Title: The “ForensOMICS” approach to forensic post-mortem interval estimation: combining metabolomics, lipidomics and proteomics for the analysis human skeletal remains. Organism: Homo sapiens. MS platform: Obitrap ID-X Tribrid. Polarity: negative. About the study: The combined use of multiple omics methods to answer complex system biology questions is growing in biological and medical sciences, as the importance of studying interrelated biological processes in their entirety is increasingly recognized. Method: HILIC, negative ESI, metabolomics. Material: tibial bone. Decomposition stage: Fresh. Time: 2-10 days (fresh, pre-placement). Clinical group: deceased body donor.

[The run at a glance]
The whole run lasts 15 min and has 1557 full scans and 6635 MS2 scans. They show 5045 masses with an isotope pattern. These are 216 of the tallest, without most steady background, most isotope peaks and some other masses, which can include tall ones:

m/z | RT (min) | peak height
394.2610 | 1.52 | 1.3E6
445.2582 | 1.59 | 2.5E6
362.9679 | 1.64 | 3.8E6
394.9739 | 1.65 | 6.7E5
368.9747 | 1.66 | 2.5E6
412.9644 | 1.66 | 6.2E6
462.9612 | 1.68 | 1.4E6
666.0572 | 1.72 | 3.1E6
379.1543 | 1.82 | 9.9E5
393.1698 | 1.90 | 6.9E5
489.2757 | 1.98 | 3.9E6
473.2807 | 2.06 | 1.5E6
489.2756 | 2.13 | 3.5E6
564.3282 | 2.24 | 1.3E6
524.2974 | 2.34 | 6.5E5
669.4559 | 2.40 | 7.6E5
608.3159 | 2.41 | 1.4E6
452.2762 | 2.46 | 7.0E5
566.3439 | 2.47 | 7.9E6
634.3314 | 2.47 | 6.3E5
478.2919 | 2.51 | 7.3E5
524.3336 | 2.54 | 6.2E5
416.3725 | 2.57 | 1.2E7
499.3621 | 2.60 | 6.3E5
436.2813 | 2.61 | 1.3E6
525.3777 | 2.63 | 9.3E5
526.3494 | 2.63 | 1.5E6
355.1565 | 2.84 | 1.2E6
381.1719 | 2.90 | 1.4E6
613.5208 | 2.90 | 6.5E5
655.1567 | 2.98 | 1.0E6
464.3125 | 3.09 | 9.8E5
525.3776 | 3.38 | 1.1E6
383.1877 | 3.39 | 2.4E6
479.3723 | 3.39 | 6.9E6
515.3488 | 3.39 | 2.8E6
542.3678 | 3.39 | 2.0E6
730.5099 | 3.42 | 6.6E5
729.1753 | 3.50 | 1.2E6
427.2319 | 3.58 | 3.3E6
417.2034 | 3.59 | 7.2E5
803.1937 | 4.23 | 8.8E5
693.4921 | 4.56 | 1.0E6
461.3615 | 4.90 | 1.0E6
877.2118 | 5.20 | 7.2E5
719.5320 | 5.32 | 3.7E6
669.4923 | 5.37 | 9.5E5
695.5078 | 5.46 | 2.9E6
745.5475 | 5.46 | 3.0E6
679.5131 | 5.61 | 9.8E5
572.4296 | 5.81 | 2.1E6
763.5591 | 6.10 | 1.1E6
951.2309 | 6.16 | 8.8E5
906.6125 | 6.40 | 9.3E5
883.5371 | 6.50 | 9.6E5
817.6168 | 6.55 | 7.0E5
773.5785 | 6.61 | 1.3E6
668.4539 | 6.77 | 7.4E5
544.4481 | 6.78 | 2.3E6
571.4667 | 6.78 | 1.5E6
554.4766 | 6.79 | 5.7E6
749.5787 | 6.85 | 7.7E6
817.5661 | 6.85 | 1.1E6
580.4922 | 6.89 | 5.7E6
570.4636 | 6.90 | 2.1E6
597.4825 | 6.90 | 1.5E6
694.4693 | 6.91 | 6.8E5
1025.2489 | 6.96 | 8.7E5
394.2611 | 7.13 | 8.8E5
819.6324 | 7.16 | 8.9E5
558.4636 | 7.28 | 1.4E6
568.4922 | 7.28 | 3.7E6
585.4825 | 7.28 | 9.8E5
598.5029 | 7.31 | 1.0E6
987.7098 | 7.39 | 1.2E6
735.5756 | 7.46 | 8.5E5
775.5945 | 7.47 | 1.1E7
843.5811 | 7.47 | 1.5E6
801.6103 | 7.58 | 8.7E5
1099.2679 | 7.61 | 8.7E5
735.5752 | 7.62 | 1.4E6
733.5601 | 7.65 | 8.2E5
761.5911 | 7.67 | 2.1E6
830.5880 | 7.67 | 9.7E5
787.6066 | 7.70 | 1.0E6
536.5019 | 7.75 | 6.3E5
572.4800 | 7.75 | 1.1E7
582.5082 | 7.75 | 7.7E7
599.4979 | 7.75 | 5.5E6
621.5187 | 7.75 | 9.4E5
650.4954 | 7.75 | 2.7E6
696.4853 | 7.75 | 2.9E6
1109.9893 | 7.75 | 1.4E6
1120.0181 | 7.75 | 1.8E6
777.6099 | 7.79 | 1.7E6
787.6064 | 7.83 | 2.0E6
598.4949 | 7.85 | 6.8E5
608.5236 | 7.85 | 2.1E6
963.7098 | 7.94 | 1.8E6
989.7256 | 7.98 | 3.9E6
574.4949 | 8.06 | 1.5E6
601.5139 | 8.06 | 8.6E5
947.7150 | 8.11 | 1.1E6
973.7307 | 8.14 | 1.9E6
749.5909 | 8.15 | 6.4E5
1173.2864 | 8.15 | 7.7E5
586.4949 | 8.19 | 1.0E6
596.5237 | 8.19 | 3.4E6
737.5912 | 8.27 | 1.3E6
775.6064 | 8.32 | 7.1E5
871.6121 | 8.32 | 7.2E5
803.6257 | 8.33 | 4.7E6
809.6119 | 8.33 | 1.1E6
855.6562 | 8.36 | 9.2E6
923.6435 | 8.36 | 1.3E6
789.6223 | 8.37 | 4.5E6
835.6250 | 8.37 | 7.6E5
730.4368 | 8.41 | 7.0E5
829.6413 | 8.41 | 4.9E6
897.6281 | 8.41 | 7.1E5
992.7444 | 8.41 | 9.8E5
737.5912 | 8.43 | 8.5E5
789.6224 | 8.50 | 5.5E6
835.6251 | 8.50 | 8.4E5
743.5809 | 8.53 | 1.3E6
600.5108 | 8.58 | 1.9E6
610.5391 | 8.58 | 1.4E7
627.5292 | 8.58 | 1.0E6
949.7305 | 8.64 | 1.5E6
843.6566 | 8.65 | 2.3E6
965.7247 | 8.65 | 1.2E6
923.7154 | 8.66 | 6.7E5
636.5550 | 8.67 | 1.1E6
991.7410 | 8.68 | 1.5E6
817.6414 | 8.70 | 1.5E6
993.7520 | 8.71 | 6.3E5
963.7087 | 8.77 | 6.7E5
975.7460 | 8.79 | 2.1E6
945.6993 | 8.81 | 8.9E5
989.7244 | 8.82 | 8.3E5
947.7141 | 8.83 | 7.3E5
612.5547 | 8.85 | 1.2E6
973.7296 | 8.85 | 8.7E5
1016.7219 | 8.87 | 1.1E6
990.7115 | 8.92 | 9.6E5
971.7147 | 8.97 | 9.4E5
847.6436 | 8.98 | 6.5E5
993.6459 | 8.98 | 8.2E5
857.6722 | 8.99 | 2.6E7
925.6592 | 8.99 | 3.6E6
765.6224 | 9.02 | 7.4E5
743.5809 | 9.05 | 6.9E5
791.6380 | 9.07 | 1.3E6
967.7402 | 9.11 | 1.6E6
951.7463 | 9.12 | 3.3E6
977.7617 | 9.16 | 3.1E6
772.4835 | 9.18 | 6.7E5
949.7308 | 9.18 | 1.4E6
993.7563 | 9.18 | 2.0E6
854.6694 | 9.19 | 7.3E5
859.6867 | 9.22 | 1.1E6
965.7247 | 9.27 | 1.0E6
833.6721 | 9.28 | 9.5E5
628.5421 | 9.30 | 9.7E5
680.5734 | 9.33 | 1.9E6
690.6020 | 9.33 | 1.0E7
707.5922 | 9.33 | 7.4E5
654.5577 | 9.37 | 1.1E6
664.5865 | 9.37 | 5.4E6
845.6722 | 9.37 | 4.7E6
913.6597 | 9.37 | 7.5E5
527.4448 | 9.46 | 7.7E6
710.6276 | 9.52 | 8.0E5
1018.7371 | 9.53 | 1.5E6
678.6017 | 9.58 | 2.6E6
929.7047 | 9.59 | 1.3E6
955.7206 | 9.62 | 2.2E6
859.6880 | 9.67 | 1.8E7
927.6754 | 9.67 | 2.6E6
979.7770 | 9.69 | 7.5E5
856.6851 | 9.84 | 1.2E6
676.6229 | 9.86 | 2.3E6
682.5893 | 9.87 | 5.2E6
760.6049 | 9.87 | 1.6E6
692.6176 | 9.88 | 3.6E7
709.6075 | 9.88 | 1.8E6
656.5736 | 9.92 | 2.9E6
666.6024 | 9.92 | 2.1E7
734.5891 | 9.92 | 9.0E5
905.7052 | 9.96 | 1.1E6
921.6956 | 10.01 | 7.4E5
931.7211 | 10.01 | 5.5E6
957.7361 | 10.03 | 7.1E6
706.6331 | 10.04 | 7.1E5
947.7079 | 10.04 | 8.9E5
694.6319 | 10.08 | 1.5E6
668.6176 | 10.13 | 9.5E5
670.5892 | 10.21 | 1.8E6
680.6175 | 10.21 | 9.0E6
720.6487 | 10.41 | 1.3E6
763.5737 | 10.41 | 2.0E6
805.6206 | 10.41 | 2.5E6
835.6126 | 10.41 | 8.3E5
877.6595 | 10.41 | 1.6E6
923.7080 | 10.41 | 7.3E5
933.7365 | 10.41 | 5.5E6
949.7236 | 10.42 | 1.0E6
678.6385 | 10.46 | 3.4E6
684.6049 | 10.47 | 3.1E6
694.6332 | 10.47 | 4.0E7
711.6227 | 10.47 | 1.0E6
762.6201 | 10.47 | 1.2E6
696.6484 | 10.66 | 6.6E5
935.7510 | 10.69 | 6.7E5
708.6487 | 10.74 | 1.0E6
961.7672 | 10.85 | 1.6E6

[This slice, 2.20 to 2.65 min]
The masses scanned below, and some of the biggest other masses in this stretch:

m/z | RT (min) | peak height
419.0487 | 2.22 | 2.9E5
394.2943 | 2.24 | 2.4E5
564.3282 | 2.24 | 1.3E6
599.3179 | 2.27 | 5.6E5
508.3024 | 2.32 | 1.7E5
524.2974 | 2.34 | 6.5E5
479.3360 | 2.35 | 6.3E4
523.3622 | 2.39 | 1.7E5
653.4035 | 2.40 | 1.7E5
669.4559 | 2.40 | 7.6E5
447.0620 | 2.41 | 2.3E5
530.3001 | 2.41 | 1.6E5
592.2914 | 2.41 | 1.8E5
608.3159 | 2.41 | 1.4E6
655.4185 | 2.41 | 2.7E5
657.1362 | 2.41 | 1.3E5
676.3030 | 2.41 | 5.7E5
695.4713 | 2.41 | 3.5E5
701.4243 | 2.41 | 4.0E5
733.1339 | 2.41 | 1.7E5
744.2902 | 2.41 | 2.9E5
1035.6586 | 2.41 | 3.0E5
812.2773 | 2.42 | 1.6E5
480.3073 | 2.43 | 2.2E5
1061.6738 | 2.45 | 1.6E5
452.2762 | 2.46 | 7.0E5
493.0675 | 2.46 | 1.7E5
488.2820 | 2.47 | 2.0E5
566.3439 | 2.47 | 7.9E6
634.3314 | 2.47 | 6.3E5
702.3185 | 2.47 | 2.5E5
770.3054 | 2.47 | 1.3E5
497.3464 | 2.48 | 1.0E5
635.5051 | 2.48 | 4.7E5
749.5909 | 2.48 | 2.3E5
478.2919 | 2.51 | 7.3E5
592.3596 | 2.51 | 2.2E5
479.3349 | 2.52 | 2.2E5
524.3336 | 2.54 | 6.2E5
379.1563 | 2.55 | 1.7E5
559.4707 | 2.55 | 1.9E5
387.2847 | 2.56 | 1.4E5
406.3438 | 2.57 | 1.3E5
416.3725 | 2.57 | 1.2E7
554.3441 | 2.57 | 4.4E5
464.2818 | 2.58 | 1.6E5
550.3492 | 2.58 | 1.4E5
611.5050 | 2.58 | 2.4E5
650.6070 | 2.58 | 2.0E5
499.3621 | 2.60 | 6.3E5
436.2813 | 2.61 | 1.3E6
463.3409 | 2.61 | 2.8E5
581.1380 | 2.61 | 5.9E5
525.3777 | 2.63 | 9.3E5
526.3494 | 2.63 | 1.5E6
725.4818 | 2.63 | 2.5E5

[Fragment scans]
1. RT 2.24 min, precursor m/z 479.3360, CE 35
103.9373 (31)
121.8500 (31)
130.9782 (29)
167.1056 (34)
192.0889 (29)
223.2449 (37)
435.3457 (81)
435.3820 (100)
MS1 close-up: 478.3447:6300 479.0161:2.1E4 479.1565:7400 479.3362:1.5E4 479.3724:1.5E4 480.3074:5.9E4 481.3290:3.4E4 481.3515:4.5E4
Best ion formula, uncertain: C28H47O6-. This scan alone may not settle the call. Some main peaks are unassigned, so the spectrum may be mixed. The spectrum may be mixed.

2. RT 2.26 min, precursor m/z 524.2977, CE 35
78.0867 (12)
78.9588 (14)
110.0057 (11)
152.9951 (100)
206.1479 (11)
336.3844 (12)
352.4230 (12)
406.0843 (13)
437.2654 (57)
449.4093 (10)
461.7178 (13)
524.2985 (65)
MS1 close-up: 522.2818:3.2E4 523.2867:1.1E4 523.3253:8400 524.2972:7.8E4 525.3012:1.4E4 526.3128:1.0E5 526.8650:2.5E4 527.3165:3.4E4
Tentatively the lipid LPS 18:0 (C24H48NO9P, [M-H]-). This scan alone may not settle the call. Confidence 0.67.
Fragment ions: 78.9588: O3P-; 152.9951: C3H6O5P-; 437.2654: C21H42O7P- (C3H5NO2 lost); 524.2985: precursor

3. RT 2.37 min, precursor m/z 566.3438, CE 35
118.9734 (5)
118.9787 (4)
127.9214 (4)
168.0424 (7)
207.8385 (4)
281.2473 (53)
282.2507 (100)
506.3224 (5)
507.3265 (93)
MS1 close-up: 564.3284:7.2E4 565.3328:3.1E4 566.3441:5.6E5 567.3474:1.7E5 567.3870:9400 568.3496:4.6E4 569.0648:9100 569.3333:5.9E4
Fragments are those of a lysophosphatidylcholine. Mass fits LPC 18:1, C26H52NO7P, as [M+HCOO]-. The chain is known only by its carbons and double bonds.
Fragment ions: 168.0424: C4H11NO4P-; 281.2473: C18H33O2-; 506.3224: C25H49NO7P- (C2H4O2 lost)

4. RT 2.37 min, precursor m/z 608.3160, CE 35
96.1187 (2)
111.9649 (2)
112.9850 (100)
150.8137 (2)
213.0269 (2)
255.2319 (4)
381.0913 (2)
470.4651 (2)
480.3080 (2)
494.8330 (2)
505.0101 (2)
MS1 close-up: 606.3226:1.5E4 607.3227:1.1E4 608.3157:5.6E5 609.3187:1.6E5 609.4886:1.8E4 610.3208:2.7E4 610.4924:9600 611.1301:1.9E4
The ion is C26H52NNaO11P-. This ion alone may not settle the call. Confidence 0.95.
Fragment ions: 112.9850: C2H2NaO4-

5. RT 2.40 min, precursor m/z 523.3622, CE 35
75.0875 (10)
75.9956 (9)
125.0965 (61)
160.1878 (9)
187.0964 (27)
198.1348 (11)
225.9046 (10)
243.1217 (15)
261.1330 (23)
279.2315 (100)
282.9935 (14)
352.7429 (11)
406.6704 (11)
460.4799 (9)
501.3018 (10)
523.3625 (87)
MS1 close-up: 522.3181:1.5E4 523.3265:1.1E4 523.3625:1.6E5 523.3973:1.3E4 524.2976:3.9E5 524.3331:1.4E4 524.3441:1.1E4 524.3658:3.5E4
The ion is C30H51O7-. Confidence 0.99. Likely class: Glycerolipids.
Fragment ions: 125.0965: C8H13O-; 187.0964: C9H15O4-; 243.1217: C12H19O5-; 261.1330: C12H21O6-; 279.2315: C18H31O2-; 523.3625: precursor

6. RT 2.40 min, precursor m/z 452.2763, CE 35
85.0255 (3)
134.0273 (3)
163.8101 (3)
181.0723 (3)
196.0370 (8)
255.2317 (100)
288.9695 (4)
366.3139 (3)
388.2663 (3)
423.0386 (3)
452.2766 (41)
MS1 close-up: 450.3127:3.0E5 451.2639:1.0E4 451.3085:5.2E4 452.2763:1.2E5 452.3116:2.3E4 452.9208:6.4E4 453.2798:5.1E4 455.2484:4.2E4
lysophosphatidylethanolamine; LPE 16:0; C21H44NO7P; [M-H]-.
Fragment ions: 196.0370: C5H11NO5P-; 255.2317: C16H31O2-; 452.2766: precursor

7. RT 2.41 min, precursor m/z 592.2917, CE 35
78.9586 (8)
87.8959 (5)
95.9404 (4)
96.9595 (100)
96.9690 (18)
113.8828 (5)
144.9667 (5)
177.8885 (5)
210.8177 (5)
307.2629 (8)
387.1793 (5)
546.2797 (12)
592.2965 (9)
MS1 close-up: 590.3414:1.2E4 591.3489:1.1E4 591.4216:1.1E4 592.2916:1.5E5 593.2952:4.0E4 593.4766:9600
Best ion formula, uncertain: C25H48NNaO11P-. This ion alone may not settle the call. Some main peaks are unassigned, so the spectrum may be mixed.

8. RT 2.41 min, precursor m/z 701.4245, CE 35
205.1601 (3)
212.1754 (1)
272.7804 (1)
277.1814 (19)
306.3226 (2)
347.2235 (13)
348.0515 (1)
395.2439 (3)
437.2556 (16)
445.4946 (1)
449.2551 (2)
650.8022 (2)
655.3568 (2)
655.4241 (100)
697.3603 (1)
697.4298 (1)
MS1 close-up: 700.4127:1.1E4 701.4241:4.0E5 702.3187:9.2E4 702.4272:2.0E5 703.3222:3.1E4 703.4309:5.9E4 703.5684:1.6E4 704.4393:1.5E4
The ion is C40H61O10-. Confidence 0.98.
Fragment ions: 277.1814: C17H25O3-; 347.2235: C21H31O4-; 437.2556: C24H37O7-; 655.4241: C39H59O8- (CH2O2 lost)

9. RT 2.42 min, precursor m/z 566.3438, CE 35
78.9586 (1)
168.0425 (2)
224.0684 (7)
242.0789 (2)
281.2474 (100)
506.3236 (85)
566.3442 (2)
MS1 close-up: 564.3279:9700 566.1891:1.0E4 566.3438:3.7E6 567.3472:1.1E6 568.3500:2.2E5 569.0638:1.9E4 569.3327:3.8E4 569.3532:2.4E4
lysophosphatidylcholine; LPC 18:1; C26H52NO7P; [M+HCOO]-. The chain is known only by its carbons and double bonds.
Fragment ions: 224.0684: C7H15NO5P-; 281.2474: C18H33O2-; 506.3236: C25H49NO7P- (C2H4O2 lost); 566.3442: precursor

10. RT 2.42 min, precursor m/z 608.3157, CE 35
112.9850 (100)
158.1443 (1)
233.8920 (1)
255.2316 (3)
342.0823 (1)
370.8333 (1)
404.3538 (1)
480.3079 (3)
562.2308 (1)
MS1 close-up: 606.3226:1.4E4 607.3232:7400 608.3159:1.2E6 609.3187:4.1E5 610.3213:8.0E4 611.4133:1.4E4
The ion is C26H52NNaO11P-. This ion alone may not settle the call. Confidence 0.96.
Fragment ions: 112.9850: C2H2NaO4-

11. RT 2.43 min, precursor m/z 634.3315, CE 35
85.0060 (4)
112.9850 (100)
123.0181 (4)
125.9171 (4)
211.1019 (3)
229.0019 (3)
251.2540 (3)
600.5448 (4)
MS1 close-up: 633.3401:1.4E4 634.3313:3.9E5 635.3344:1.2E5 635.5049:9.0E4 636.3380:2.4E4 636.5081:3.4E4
Comes out with scan 3, and the two masses fit one molecule, C26H52NO7P, as [M+HCOO]- there and [M+HCOO+HCOONa]- here. So this ion is probably C28H54NNaO11P-.
Fragment ions: 112.9850: C2H2NaO4-

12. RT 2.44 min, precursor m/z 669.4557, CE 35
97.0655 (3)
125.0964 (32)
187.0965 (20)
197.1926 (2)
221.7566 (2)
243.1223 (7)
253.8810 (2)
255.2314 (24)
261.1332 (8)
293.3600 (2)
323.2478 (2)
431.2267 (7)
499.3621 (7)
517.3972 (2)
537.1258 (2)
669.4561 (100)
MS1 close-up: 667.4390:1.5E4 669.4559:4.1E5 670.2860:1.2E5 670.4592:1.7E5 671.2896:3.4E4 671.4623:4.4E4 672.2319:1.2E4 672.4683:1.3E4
Best ion formula, uncertain: C37H65O10-.
Fragment ions: 97.0655: C6H9O-; 125.0964: C8H13O-; 187.0965: C9H15O4-; 243.1223: C12H19O5-; 255.2314: C16H31O2-; 261.1332: C12H21O6-; 431.2267: C21H35O9-; 499.3621: C28H51O7-; 669.4561: precursor

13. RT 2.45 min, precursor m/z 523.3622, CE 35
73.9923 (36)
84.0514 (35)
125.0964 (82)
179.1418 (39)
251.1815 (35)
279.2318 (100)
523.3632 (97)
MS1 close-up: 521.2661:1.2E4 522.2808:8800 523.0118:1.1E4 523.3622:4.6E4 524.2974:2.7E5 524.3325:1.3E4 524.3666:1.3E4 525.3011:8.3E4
The ion is C30H51O7-. Confidence 0.97. Likely class: Glycerolipids. This scan alone may not settle the call.
Fragment ions: 125.0964: C8H13O-; 179.1418: C12H19O-; 251.1815: C19H23-; 279.2318: C18H31O2-; 523.3632: precursor

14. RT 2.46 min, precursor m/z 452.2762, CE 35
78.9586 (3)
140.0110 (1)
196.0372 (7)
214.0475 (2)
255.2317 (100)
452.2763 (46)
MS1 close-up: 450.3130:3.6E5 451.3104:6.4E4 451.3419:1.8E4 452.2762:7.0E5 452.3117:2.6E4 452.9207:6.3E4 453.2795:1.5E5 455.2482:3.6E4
Lipid: LPE 16:0 (C21H44NO7P, [M-H]-).
Fragment ions: 196.0372: C5H11NO5P-; 255.2317: C16H31O2-; 452.2763: precursor

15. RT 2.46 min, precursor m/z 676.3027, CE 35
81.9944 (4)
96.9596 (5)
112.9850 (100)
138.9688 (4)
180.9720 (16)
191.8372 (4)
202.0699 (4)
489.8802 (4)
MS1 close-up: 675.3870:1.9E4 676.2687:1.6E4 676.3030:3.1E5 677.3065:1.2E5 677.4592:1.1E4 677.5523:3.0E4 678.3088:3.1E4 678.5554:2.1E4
No confident match or formula.

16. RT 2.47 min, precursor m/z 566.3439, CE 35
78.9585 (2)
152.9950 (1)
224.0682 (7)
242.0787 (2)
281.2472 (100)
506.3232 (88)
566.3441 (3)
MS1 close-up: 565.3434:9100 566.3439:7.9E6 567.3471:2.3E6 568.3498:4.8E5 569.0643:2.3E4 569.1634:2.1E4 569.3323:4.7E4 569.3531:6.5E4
LPC 18:1, C26H52NO7P, [M+HCOO]-; lysophosphatidylcholine by its class-specific fragments. The chain is known only by its carbons and double bonds.
Fragment ions: 224.0682: C7H15NO5P-; 281.2472: C18H33O2-; 506.3232: C25H49NO7P- (C2H4O2 lost); 566.3441: precursor

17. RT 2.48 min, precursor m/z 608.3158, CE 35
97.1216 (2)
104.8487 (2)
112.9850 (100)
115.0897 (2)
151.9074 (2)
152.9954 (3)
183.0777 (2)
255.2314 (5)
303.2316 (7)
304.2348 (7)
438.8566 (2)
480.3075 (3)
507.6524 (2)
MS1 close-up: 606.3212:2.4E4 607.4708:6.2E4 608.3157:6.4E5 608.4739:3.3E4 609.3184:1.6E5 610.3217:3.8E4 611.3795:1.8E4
The ion is C26H52NNaO11P-. This ion alone may not settle the call. Confidence 0.96.
Fragment ions: 112.9850: C2H2NaO4-; 255.2314: C16H31O2-

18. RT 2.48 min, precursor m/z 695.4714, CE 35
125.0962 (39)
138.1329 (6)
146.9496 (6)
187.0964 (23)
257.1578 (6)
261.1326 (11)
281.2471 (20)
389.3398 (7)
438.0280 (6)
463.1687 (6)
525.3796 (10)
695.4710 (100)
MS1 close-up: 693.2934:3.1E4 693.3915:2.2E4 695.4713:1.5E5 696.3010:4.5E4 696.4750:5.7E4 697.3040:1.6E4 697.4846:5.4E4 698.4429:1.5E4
Best ion formula, uncertain: C39H67O10-.
Fragment ions: 125.0962: C8H13O-; 187.0964: C9H15O4-; 261.1326: C12H21O6-; 281.2471: C18H33O2-; 389.3398: C26H45O2-; 525.3796: C30H53O7-; 695.4710: precursor

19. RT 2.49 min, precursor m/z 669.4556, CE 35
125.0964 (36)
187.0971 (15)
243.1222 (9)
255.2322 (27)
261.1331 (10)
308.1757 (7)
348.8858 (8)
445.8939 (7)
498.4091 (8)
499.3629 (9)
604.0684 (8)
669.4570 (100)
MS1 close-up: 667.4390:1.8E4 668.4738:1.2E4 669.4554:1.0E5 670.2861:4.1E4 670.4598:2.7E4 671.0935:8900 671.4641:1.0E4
Best ion formula, uncertain: C37H65O10-.
Fragment ions: 125.0964: C8H13O-; 187.0971: C9H15O4-; 243.1222: C12H19O5-; 255.2322: C16H31O2-; 261.1331: C12H21O6-; 499.3629: C28H51O7-; 669.4570: precursor

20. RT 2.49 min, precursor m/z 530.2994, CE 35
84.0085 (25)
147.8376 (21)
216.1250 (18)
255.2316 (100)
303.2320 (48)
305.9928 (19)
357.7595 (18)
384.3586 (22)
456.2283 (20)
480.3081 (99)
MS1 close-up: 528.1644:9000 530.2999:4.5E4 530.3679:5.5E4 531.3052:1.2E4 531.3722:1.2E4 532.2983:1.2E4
Probably LPC 16:0, C24H50NO7P, as [M+Cl]-. This scan alone may not settle the call. Confidence 0.79. The spectrum may be mixed.
Fragment ions: 84.0085: C3H2NO2-; 216.1250: C10H18NO4-; 255.2316: C16H31O2-; 456.2283: C20H40ClNO6P- (C4H10O lost)

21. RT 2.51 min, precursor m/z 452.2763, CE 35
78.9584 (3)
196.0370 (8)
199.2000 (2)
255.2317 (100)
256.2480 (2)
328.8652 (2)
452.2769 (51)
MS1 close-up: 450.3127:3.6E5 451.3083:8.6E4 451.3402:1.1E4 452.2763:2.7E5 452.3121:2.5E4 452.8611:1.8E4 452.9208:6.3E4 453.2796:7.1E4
Level 3: LPE 16:0 | C21H44NO7P | [M-H]-.
Fragment ions: 196.0370: C5H11NO5P-; 255.2317: C16H31O2-; 452.2769: precursor

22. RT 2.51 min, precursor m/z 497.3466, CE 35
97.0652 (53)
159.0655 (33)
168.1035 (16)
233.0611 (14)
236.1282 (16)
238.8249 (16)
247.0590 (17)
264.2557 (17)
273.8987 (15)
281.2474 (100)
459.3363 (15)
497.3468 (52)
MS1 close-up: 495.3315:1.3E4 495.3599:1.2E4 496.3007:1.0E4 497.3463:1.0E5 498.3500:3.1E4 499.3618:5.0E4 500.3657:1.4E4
The ion is C28H49O7-. Confidence 0.98. Likely class: Glycerolipids. This scan alone may not settle the call.
Fragment ions: 97.0652: C6H9O-; 159.0655: C7H11O4-; 281.2474: C18H33O2-; 497.3468: precursor

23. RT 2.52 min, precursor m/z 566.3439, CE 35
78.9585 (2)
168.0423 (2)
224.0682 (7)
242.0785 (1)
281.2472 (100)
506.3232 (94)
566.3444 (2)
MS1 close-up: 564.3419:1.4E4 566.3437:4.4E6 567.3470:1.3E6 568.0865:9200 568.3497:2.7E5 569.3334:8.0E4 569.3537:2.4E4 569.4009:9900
LPC 18:1, C26H52NO7P, [M+HCOO]-; lysophosphatidylcholine by its class-specific fragments.
Fragment ions: 224.0682: C7H15NO5P-; 281.2472: C18H33O2-; 506.3232: C25H49NO7P- (C2H4O2 lost); 566.3444: precursor

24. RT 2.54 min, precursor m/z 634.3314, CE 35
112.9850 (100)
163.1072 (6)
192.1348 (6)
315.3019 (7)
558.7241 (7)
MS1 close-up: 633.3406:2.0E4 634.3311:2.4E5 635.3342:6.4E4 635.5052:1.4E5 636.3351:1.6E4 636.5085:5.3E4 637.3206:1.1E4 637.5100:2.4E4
Appears at about the same time as scan 3, and the two masses fit one molecule, C26H52NO7P, as [M+HCOO]- there and [M+HCOO+HCOONa]- here. So this ion is probably C28H54NNaO11P-.
Fragment ions: 112.9850: C2H2NaO4-; 192.1348: C10H19NNaO-

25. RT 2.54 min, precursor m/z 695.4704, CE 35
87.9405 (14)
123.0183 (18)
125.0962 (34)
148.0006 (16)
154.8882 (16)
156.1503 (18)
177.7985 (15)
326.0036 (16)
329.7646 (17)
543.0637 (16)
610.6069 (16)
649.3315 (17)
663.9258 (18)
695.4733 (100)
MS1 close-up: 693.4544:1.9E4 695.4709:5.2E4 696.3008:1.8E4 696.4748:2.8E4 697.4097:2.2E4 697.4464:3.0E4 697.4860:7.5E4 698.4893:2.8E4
Best ion formula, uncertain: C39H67O10-. This scan alone may not settle the call.

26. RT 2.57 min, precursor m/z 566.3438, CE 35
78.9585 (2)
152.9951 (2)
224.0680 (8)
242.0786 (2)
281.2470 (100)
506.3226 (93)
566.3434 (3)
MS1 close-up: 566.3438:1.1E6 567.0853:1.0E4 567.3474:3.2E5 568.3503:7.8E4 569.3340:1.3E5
lysophosphatidylcholine; LPC 18:1; C26H52NO7P; [M+HCOO]-. Double-bond position and branching are not determined.
Fragment ions: 224.0680: C7H15NO5P-; 281.2470: C18H33O2-; 506.3226: C25H49NO7P- (C2H4O2 lost); 566.3434: precursor

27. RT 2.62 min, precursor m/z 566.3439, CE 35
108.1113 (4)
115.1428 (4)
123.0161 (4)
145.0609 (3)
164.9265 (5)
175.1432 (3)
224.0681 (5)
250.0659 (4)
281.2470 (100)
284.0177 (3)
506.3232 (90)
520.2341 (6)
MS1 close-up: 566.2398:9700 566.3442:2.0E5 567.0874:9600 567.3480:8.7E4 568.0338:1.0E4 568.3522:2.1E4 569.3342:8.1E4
Lipid: LPC 18:1 (C26H52NO7P, [M+HCOO]-).
Fragment ions: 224.0681: C7H15NO5P-; 281.2470: C18H33O2-; 506.3232: C25H49NO7P- (C2H4O2 lost)

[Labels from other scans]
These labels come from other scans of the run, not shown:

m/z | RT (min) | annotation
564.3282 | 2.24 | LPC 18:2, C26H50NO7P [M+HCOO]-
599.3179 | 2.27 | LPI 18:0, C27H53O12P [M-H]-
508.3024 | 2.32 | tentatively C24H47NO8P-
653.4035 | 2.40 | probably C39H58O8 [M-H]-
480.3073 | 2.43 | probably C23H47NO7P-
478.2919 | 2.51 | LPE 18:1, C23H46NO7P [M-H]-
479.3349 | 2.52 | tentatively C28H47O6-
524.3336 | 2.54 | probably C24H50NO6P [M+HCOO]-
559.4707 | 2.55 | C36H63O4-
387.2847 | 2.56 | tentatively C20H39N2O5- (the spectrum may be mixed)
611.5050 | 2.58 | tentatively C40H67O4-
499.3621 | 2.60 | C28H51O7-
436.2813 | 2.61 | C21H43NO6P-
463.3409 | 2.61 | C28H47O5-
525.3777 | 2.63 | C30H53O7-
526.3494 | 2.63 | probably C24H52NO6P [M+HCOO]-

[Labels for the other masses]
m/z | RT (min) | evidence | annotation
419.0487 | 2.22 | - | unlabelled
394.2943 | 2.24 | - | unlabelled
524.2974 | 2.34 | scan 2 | tentatively LPS 18:0, C24H48NO9P [M-H]-
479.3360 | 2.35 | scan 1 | tentatively C28H47O6- (the spectrum may be mixed)
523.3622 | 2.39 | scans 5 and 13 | C30H51O7-
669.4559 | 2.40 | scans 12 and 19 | tentatively C37H65O10-
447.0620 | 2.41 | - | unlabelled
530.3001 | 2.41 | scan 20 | likely LPC 16:0, C24H50NO7P [M+Cl]- (the spectrum may be mixed)
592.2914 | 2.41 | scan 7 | tentatively C25H48NNaO11P- (the spectrum may be mixed)
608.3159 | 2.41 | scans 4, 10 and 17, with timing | probably C26H52NNaO11P-, though it may just be [M+CF3COO]- of the molecule that gives 530.3001 (likely LPC 16:0)
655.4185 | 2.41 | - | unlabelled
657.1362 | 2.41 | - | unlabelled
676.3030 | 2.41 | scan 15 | unlabelled
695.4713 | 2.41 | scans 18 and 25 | tentatively C39H67O10-
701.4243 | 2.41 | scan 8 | C40H61O10-
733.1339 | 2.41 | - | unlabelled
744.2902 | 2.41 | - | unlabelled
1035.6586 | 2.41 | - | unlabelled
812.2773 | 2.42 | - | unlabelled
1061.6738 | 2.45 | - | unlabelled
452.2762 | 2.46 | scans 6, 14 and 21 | LPE 16:0, C21H44NO7P [M-H]-
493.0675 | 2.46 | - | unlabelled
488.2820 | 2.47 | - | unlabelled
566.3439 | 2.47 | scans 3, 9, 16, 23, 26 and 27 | LPC 18:1, C26H52NO7P [M+HCOO]-
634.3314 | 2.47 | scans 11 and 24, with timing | probably [M+HCOO+HCOONa]- of the molecule that gives 566.3439 (LPC 18:1)
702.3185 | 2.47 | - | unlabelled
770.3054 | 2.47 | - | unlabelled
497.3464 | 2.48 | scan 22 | probably C28H49O7-
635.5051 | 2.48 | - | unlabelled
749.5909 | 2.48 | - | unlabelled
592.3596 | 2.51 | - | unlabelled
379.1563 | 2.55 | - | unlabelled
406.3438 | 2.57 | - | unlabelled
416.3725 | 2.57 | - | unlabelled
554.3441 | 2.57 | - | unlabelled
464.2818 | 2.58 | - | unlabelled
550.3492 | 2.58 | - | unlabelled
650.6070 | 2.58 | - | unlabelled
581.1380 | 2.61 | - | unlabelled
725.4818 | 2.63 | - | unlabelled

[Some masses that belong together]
- At 2.47 min, 2 masses probably come from one molecule, LPC 18:1 (C26H52NO7P): 566.3439 [M+HCOO]- and 634.3314 [M+HCOO+HCOONa]-.